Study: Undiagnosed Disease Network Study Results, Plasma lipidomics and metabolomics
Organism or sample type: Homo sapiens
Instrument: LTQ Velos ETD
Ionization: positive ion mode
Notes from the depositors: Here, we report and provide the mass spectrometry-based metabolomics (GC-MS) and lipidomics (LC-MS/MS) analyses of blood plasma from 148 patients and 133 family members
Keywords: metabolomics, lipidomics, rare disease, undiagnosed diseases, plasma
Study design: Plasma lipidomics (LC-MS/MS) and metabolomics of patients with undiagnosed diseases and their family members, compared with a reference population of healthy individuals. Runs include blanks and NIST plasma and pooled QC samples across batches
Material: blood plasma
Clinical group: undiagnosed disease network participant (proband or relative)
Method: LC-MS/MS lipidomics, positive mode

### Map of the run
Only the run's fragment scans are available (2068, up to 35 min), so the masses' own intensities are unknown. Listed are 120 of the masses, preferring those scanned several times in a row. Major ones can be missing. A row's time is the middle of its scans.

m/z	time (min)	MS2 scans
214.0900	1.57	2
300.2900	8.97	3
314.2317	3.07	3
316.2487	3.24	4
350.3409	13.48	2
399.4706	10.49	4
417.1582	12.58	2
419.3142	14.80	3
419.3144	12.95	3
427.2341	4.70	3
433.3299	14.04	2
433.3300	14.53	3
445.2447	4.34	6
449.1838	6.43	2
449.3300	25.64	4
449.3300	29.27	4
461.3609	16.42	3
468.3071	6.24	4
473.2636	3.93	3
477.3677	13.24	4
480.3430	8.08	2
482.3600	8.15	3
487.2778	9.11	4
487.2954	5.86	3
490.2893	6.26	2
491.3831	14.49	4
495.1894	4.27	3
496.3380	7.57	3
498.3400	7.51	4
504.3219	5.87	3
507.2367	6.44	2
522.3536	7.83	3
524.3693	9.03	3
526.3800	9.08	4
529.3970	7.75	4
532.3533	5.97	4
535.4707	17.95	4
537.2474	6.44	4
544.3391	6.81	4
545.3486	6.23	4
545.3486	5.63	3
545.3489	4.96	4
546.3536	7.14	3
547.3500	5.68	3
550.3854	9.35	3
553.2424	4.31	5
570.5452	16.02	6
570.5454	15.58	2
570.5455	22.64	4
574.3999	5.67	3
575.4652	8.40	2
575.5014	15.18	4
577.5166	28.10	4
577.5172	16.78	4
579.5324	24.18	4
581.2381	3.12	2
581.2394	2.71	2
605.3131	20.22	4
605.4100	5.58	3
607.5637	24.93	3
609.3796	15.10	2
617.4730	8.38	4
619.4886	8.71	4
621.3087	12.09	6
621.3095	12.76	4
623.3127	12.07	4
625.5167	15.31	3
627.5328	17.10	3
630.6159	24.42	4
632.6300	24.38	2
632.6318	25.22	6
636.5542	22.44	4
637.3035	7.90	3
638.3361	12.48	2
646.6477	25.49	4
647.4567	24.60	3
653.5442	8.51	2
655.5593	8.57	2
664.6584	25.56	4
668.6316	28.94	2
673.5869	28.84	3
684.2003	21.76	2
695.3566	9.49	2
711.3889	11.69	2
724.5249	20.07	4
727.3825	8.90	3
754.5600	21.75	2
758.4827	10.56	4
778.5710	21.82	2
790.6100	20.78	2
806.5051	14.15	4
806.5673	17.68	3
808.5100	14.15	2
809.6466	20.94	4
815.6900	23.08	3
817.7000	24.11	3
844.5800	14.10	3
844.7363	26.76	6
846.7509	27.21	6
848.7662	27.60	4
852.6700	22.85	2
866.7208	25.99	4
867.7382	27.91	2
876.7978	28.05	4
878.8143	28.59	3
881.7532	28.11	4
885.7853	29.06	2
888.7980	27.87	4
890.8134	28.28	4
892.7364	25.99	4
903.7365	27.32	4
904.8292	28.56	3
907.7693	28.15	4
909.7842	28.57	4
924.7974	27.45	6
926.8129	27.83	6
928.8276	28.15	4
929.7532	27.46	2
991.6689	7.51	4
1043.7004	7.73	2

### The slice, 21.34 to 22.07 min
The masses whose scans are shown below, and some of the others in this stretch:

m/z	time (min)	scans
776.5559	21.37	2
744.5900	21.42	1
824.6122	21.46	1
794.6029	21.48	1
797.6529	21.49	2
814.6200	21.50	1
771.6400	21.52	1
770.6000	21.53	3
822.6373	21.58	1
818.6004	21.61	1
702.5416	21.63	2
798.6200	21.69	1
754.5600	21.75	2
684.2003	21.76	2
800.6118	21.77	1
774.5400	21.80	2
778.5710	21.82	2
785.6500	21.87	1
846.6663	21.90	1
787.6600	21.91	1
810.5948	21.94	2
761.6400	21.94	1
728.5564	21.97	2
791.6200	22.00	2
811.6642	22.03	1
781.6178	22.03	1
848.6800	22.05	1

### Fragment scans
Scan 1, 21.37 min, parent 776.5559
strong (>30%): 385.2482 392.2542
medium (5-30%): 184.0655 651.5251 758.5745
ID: Tentatively the lipid PE 40:5 (C45H80NO8P, [M+H-H2O]+). (p = 0.68).
Assigned peaks: 385.2482 = C21H38O4P+; 392.2542 = C19H39NO5P+

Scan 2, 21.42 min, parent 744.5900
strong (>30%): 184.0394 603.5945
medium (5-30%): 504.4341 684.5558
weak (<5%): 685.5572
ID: Ion formula probably C42H83NO7P+. This scan alone may not settle the call. (p = 0.82).
Assigned peaks: 184.0394 = C11H6NO2+

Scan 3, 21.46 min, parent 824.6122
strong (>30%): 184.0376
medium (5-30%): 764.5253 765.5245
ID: Ion formula probably C47H87NO8P+. This scan alone may not settle the call.

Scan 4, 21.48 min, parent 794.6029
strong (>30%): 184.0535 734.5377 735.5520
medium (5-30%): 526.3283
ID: Composition C46H85NO7P+; not identified further. This scan alone may not settle the call.

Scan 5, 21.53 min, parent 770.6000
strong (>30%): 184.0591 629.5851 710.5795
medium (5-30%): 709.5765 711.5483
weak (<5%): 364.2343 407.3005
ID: Ion formula probably C44H85NO7P+.
Assigned peaks: 184.0591 = C8H10NO4+; 629.5851 = C42H77O3+ (loss of C2H8NO4P)

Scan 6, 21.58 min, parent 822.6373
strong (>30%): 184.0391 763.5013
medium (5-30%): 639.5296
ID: Ion formula probably C48H89NO7P+. This scan alone may not settle the call. Much of the strong signal is not assigned to this ion.

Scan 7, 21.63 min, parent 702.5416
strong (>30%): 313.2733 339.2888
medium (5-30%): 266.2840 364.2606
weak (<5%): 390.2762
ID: Composition C39H77NO7P+; not identified further. (p = 0.99). Likely class: Glycerophospholipids.
Assigned peaks: 266.2840 = C18H36N+; 313.2733 = C19H37O3+; 339.2888 = C21H39O3+; 364.2606 = C18H39NO4P+; 390.2762 = C20H41NO4P+

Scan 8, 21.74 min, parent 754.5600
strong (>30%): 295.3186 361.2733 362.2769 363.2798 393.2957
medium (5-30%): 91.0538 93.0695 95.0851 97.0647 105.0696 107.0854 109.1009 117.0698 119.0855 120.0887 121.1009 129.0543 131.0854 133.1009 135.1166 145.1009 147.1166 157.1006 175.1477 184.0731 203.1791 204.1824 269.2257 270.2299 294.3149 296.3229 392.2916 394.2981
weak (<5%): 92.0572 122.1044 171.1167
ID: Fragments with one fitting formula: 157.1006 C12H13+, 147.1166 C11H15+, 145.1009 C11H13+, 135.1166 C10H15+, 133.1009 C10H13+, 131.0854 C10H11+, 129.0543 C6H9O3+, 121.1009 C9H13+, 119.0855 C9H11+, 117.0698 C9H9+, 109.1009 C8H13+, 107.0854 C8H11+, 105.0696 C8H9+, 97.0647 C6H9O+, 95.0851 C7H11+, 93.0695 C7H9+, 91.0538 C7H7+. Commonly read as 91.0538 (benzyl or tropylium), though other structures fit.

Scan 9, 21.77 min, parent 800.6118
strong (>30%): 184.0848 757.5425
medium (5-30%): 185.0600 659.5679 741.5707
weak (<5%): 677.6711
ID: Ion formula probably C45H87NO8P+. This scan alone may not settle the call. (p = 0.65).
Assigned peaks: 185.0600 = C12H9O2+

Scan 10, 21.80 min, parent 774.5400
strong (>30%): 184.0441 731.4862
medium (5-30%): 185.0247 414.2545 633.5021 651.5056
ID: Probably LPE 38:5, C43H78NO7P, as [M+Na]+. This scan alone may not settle the call. (p = 0.71).
Assigned peaks: 651.5056 = C37H73NaO5P+ (loss of C6H5NO2); 731.4862 = C40H71NNaO7P+•

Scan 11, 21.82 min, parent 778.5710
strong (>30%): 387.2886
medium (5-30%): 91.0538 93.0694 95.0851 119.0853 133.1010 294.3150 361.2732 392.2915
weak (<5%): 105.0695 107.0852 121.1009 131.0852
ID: Composition C45H81NO7P+; not identified further. (p = 1.00). Likely class: Glycerophospholipids.
Assigned peaks: 91.0538 = C7H7+; 93.0694 = C7H9+; 95.0851 = C7H11+; 105.0695 = C8H9+; 107.0852 = C8H11+; 119.0853 = C9H11+; 121.1009 = C9H13+; 131.0852 = C10H11+; 133.1010 = C10H13+; 294.3150 = C20H40N+; 361.2732 = C23H37O3+; 387.2886 = C25H39O3+; 392.2915 = C20H43NO4P+

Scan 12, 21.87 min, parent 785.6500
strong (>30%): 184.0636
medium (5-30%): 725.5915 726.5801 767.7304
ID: Probably SM 40:2;O2, C45H89N2O6P, as [M+H]+. (p = 0.73).
Assigned peaks: 725.5915 = C42H82N2O5P+ (loss of C3H8O); 726.5801 = C42H81NO6P+ (loss of C3H9N)

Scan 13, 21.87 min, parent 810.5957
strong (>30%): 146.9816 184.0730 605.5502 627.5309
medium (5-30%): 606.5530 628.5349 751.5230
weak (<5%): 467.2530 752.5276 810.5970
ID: Composition C44H86NNaO8P+; not identified further. This scan alone may not settle the call. (p = 0.91).
Assigned peaks: 146.9816 = C2H5NaO4P+; 467.2530 = C23H41NaO6P+; 605.5502 = C39H73O4+; 751.5230 = C41H77NaO8P+ (loss of C3H9N); 810.5970 = C44H86NNaO8P+ precursor

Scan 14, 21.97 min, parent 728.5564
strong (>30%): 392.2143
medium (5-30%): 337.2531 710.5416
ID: Ion formula probably C41H79NO7P+.

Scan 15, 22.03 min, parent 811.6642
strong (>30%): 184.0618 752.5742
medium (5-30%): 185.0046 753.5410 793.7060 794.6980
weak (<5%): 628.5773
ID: Tentatively the lipid SM 42:3;O2 (C47H91N2O6P, [M+H]+). This scan alone may not settle the call. (p = 0.67).
Assigned peaks: 184.0618 = C11H8N2O+•; 628.5773 = C38H79NO3P+ (loss of C9H13NO3)

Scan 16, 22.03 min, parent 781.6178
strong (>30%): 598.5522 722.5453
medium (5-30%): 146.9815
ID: Likely formula C43H87N2O6P ([M+Na]+, ion C43H87N2NaO6P+). (p = 0.95). Likely class: Sphingolipids.
Assigned peaks: 146.9815 = C2H5NaO4P+; 722.5453 = C40H78NNaO6P+ (loss of C3H9N)

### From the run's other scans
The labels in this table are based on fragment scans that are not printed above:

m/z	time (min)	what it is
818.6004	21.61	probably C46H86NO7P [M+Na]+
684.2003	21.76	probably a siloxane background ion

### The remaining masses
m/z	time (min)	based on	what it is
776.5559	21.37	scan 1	tentatively PE 40:5, C45H80NO8P [M+H-H2O]+
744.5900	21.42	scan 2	tentatively C42H83NO7P+
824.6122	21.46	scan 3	tentatively C47H87NO8P+
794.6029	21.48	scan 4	probably C46H85NO7P+
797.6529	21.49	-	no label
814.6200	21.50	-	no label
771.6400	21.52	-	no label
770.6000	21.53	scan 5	tentatively C44H85NO7P+
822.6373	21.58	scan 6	tentatively C48H89NO7P+ (the spectrum may be mixed)
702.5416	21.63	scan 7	C39H77NO7P+
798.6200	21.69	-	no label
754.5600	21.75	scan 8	no label
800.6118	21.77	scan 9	tentatively C45H87NO8P+
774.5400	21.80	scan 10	likely LPE 38:5, C43H78NO7P [M+Na]+
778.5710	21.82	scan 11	C45H81NO7P+
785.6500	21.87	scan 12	likely SM 40:2;O2, C45H89N2O6P [M+H]+
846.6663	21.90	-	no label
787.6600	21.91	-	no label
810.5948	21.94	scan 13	probably C44H86NNaO8P+
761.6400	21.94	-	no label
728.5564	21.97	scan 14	tentatively C41H79NO7P+
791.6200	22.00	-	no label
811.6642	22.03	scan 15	tentatively SM 42:3;O2, C47H91N2O6P [M+H]+
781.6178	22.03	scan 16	probably C43H87N2O6P [M+Na]+
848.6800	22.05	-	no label